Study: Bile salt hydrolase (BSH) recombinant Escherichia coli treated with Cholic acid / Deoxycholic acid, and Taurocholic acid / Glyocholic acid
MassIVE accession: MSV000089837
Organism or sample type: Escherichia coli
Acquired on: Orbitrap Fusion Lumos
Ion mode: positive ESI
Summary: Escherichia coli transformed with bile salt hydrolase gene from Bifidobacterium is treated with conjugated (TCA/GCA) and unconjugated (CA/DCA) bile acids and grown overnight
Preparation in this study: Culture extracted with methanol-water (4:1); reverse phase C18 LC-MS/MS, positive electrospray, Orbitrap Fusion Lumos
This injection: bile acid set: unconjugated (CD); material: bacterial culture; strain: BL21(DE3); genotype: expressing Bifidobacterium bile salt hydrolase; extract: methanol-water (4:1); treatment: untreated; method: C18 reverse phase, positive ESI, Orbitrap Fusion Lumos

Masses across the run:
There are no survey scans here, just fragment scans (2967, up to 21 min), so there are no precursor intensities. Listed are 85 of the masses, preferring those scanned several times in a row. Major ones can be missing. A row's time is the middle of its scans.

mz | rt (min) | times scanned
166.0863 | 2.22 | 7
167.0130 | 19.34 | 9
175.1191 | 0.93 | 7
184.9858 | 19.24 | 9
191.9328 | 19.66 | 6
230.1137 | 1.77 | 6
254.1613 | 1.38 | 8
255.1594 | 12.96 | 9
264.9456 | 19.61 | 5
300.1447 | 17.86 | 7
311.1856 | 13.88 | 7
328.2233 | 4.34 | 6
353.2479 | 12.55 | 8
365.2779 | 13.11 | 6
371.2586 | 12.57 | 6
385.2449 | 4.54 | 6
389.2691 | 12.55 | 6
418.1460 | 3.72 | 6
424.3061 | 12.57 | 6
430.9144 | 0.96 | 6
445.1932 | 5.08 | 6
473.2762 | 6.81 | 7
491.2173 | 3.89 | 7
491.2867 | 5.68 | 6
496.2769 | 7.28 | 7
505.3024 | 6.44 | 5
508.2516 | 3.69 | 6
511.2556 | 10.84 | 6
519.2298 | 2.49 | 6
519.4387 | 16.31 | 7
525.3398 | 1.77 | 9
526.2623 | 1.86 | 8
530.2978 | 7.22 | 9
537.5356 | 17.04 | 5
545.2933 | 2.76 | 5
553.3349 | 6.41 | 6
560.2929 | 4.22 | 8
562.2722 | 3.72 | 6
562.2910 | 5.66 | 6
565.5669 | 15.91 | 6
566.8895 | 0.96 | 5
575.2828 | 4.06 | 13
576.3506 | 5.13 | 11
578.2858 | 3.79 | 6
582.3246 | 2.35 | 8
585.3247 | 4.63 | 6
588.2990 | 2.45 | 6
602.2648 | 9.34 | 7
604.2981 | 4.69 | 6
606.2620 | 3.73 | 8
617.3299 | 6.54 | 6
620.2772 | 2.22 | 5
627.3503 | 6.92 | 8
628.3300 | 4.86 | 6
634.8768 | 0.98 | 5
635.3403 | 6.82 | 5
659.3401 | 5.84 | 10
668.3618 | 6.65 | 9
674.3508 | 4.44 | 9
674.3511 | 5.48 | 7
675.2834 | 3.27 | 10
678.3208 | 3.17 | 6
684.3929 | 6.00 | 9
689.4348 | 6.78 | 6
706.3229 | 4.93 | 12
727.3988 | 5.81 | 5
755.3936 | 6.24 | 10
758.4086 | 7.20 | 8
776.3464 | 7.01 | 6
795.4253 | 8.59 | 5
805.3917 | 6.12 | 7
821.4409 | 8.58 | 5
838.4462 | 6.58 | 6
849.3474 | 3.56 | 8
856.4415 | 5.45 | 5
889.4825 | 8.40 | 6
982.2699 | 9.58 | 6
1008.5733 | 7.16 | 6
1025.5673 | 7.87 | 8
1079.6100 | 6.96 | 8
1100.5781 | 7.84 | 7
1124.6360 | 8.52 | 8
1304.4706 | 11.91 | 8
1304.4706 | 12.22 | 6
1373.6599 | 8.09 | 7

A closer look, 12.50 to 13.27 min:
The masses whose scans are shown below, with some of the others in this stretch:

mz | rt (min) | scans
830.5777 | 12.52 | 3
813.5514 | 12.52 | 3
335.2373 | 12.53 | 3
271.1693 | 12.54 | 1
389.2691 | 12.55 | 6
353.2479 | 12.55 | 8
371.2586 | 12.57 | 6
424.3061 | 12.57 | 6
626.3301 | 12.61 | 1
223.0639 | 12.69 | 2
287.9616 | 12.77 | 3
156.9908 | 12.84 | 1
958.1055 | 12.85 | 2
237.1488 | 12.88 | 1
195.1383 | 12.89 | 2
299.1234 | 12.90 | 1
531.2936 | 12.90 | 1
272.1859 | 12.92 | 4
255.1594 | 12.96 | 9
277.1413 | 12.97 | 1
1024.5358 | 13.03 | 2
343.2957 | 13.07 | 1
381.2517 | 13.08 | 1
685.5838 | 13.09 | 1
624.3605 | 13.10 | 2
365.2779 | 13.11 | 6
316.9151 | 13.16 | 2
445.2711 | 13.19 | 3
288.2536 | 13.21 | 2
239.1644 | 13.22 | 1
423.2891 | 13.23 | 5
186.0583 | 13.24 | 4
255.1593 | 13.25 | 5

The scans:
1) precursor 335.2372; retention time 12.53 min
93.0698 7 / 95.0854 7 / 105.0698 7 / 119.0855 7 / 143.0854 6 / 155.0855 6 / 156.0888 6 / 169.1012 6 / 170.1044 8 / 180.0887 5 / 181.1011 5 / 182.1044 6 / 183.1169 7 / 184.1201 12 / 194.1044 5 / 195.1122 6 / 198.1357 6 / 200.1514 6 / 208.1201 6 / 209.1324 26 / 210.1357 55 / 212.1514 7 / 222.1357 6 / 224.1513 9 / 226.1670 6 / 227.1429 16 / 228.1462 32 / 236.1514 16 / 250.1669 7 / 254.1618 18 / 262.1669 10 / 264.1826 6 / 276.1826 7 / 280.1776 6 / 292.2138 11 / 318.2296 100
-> The ion is C24H31O+. May be an in-source fragment. Much of the strong signal is not assigned to this ion.

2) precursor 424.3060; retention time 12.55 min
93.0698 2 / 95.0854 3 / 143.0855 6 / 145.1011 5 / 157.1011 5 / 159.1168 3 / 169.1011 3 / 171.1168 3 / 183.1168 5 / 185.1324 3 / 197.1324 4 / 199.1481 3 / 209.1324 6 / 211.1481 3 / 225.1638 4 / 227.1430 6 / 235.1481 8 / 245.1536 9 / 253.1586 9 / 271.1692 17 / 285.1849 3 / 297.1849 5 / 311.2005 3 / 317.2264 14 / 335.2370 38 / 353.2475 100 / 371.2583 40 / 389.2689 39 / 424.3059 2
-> [M+NH4]+ of C24H38O5; best candidate, uncertain: 7-Ketodeoxycholic acid, CC(CCC(=O)O)C1CCC2C3C(=O)CC4CC(O)CCC4(C)C3CC(O)C12C. Likely class: Steroids and steroid derivatives.
Structure candidates for C24H38O5 [M+NH4]+, most likely first:
- 7-Ketodeoxycholic acid, CC(CCC(=O)O)C1CCC2C3C(=O)CC4CC(O)CCC4(C)C3CC(O)C12C, p=0.66
- something else, p=0.34
Annotated peaks:
- m/z 143.0855 C11H11+
- m/z 145.1011 C11H13+
- m/z 157.1011 C12H13+
- m/z 183.1168 C14H15+
- m/z 197.1324 C15H17+
- m/z 209.1324 C16H17+
- m/z 225.1638 C17H21+
- m/z 227.1430 C16H19O+
- m/z 335.2370 C24H31O+
- m/z 353.2475 C24H33O2+
- m/z 371.2583 C24H35O3+ loss of 2 H2O + NH3
- m/z 389.2689 C24H37O4+ loss of H2O + NH3
- m/z 424.3059 precursor

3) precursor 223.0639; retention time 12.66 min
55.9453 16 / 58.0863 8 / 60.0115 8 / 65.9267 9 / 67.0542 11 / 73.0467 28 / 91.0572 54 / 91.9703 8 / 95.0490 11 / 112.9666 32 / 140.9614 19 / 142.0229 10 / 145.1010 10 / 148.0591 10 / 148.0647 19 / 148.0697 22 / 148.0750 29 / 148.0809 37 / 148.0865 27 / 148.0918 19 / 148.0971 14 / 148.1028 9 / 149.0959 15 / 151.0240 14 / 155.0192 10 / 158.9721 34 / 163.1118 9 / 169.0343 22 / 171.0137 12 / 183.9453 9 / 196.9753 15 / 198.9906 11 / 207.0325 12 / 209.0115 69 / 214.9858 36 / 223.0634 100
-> By mass alone: 95.0490 C6H7O+, 67.0542 C5H7+.

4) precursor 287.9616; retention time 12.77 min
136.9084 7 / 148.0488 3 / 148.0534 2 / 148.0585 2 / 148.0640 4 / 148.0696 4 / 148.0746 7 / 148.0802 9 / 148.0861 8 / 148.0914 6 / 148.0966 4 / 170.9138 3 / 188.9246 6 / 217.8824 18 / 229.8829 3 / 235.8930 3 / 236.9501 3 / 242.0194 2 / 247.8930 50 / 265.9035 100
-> Reads as inorganic or metal-containing ion.

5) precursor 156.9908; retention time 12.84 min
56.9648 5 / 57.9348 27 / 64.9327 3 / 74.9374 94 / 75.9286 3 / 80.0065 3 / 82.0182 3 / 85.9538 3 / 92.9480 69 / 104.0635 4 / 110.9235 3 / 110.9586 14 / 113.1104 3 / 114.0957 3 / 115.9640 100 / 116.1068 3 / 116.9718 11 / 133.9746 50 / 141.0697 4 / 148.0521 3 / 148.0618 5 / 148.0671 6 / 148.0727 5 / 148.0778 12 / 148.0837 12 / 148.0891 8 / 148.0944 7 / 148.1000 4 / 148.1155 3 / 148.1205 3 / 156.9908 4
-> Reads as inorganic or metal-containing ion.

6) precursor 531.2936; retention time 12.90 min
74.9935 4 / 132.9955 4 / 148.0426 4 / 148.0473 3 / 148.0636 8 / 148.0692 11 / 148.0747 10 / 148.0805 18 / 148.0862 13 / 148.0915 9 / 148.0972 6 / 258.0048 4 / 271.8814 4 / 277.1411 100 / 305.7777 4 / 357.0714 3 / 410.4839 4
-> Tentative composition C28H44NaO8+.
Annotated peaks:
- m/z 277.1411 C14H22NaO4+

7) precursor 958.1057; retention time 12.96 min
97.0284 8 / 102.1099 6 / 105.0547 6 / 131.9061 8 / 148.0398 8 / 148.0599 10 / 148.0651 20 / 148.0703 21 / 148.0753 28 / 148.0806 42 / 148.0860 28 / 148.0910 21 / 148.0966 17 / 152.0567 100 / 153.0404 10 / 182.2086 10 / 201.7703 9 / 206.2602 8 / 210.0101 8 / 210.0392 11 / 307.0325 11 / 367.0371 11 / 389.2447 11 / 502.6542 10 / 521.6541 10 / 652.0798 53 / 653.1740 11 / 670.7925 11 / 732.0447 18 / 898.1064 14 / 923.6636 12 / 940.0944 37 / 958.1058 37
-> Ion C28H35N9O23P3+, likely [M]+ of C28H35N9O23P3; structure open.
Annotated peaks:
- m/z 97.0284 C5H5O2+
- m/z 105.0547 C4H9O3+
- m/z 148.0398 C8H6NO2+
- m/z 152.0567 C5H6N5O+
- m/z 153.0404 C5H5N4O2+
- m/z 940.0944 C28H33N9O22P3+ loss of H2O
- m/z 958.1058 precursor

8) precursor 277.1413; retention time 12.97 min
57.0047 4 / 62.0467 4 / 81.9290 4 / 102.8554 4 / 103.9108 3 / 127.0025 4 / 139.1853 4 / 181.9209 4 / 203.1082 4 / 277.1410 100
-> The ion is C14H22NaO4+. This ion alone may not settle the call.

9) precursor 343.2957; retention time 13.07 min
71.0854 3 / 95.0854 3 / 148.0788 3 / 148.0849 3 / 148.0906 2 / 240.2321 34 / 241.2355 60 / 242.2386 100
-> The ion is C19H39N2O3+. Much of the strong signal is not assigned to this ion.

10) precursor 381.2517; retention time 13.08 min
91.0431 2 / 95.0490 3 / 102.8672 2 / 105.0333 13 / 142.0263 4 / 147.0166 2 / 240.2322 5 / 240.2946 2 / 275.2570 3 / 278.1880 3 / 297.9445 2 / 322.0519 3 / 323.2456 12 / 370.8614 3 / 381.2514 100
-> Tentative composition C22H34N2NaO2+. This scan alone may not settle the call.
Structure candidates for C22H34N2O2 [M+Na]+, most likely first:
- Ipenoxazone, CC(C)CC1C(c2ccccc2)OC(=O)N1CCCN1CCCCCC1, p=0.22
- something else, p=0.78
Annotated peaks:
- m/z 95.0490 C6H7O+
- m/z 105.0333 C7H5O+
- m/z 142.0263 C7H5NNaO+
- m/z 147.0166 C5H4N2NaO2+
- m/z 240.2322 C15H30NO+
- m/z 278.1880 C18H25NNa+
- m/z 323.2456 C20H32N2Na+ loss of C2H2O2
- m/z 381.2514 precursor

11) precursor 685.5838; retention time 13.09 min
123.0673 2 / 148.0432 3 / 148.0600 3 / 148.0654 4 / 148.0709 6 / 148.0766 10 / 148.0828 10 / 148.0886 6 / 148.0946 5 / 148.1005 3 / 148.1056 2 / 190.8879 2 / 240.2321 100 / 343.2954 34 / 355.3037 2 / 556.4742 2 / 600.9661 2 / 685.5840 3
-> Tentatively Lauramidopropyl betaine, CCCCCCCCCCCC(=O)NCCC[N+](C)(C)CC(=O)[O-] or a related isomer (C19H38N2O3, [2M+H]+). This ion alone may not settle the call.
Annotated peaks:
- m/z 240.2321 C15H30NO+
- m/z 343.2954 C19H39N2O3+
- m/z 685.5840 precursor

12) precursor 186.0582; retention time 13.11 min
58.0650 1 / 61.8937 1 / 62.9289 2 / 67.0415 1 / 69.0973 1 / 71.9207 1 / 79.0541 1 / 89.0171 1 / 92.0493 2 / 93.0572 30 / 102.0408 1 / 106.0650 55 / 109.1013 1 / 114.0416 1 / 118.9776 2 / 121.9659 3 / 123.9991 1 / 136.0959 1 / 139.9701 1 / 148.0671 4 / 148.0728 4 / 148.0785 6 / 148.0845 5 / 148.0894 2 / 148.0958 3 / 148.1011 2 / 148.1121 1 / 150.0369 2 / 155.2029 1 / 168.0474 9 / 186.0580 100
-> Ion C8H12NO2S+, likely [M+H]+ of C8H11NO2S; structure open.
Annotated peaks:
- m/z 93.0572 C6H7N+•
- m/z 106.0650 C7H8N+ loss of CH4O2S
- m/z 168.0474 C8H10NOS+ loss of H2O
- m/z 186.0580 precursor

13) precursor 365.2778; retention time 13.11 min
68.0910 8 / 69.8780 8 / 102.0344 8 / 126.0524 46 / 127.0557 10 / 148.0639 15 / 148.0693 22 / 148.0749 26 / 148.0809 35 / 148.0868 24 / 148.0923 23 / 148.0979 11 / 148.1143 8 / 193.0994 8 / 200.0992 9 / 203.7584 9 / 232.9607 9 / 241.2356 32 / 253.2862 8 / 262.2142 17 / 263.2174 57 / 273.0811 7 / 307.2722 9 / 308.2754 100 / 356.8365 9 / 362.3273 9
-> Appears at about the same time as scan 11, and the two masses fit one molecule, C19H38N2O3, as [2M+H]+ there and [M+Na]+ here. So this ion is probably C19H38N2NaO3+.

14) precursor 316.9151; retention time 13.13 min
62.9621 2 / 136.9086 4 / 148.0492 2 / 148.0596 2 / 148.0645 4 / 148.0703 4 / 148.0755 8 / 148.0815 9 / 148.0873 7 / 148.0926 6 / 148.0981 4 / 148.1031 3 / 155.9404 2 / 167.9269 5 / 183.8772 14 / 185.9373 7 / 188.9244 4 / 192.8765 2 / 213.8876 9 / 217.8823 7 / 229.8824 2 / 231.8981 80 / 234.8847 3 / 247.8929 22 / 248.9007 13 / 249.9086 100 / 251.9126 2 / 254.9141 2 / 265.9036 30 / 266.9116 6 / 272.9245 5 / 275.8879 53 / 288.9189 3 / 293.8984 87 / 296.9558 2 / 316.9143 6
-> Reads as inorganic or metal-containing ion.

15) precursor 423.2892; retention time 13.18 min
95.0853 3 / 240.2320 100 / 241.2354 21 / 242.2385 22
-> Likely CCCCCCCCCCCC(=O)NCCC[N+](C)(C)CC(O)CS(=O)(=O)[O-] or a close isomer (C20H42N2O5S, [M+H]+). Likely class: Fatty Acyls.
Annotated peaks:
- m/z 240.2320 C15H30NO+

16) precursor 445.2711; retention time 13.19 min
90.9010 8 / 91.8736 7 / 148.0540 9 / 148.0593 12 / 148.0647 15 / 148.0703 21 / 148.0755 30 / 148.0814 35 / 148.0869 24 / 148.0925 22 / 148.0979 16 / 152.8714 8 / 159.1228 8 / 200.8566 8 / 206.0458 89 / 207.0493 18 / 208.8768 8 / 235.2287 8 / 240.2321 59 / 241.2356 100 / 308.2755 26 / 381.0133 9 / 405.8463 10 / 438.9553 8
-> Comes out with scan 15, and together they fit one molecule, C20H42N2O5S, as [M+H]+ there and [M+Na]+ here. That would make the ion C20H42N2NaO5S+.

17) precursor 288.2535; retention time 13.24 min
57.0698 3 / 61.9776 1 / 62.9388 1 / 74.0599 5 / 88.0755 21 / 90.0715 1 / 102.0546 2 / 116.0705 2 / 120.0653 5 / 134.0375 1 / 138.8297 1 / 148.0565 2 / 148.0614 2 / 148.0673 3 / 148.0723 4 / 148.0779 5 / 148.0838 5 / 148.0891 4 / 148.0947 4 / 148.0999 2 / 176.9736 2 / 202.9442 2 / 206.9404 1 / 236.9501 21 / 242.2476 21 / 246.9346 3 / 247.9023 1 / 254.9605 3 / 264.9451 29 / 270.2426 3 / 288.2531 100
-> The ion is C16H34NO3+.

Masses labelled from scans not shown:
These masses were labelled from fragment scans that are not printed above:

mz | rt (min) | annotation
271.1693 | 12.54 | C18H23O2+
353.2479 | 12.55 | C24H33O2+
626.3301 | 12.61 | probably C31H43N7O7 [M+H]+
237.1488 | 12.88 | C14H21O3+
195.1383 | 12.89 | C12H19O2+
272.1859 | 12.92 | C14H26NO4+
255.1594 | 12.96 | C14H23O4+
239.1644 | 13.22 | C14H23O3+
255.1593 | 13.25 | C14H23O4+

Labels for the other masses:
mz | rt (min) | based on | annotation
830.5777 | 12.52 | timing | probably [2M+NH4]+ of the molecule that gives 424.3061 (tentatively 7-Ketodeoxycholic acid)
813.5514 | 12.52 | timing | probably [2M+H]+ of the molecule that gives 424.3061 (tentatively 7-Ketodeoxycholic acid)
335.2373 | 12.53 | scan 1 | probably C24H31O+ (the spectrum may be mixed)
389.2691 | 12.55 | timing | probably [M+H-H2O]+ of the molecule that gives 424.3061 (tentatively 7-Ketodeoxycholic acid)
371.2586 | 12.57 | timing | probably [M+H-2H2O]+ of the molecule that gives 424.3061 (tentatively 7-Ketodeoxycholic acid)
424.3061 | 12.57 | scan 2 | tentatively 7-Ketodeoxycholic acid, C24H38O5 [M+NH4]+
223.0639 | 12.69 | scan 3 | unknown
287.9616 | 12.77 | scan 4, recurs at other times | probably an inorganic or metal-containing ion (perhaps background, or a peak's tail)
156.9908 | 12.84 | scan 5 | probably an inorganic or metal-containing ion
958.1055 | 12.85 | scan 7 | probably C28H35N9O23P3 [M]+
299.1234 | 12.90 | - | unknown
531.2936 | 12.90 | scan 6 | tentatively C28H44NaO8+
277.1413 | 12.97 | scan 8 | probably C14H22NaO4+
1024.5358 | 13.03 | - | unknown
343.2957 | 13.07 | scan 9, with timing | probably [M+H]+ of the molecule that gives 685.5838 (tentatively Lauramidopropyl betaine or an isomer), usually a lab contaminant
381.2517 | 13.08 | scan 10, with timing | tentatively C22H34N2NaO2+, though it may just be [M+K]+ of the molecule that gives 685.5838 (tentatively Lauramidopropyl betaine or an isomer), usually a lab contaminant
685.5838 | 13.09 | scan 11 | tentatively Lauramidopropyl betaine or an isomer, C19H38N2O3 [2M+H]+, usually a lab contaminant
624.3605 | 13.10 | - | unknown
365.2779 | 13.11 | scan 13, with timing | probably [M+Na]+ of the molecule that gives 685.5838 (tentatively Lauramidopropyl betaine or an isomer), usually a lab contaminant
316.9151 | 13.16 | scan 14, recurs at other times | probably an inorganic or metal-containing ion (perhaps background, or a peak's tail)
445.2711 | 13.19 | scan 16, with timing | probably [M+Na]+ of the molecule that gives 423.2891 (C20H42N2O5S), usually a lab contaminant
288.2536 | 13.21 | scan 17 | probably C16H34NO3+
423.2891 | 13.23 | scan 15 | likely CCCCCCCCCCCC(=O)NCCC[N+](C)(C)CC(O)CS(=O)(=O)[O-] or an isomer, C20H42N2O5S [M+H]+, usually a lab contaminant
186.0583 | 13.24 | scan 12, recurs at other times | probably C8H11NO2S [M+H]+ (perhaps background, or a peak's tail)

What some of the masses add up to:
- At 12.57 min, 5 masses probably come from one molecule, tentatively 7-Ketodeoxycholic acid (C24H38O5): 424.3061 [M+NH4]+, 389.2691 [M+H-H2O]+, 371.2586 [M+H-2H2O]+, 813.5514 [2M+H]+ and 830.5777 [2M+NH4]+.
- At 13.09 min, 3 masses probably come from one molecule, tentatively Lauramidopropyl betaine or an isomer (C19H38N2O3), usually a lab contaminant: 685.5838 [2M+H]+, 343.2957 [M+H]+ and 365.2779 [M+Na]+.
- At 13.23 min, 2 masses probably come from one molecule, likely CCCCCCCCCCCC(=O)NCCC[N+](C)(C)CC(O)CS(=O)(=O)[O-] or an isomer (C20H42N2O5S), usually a lab contaminant: 423.2891 [M+H]+ and 445.2711 [M+Na]+.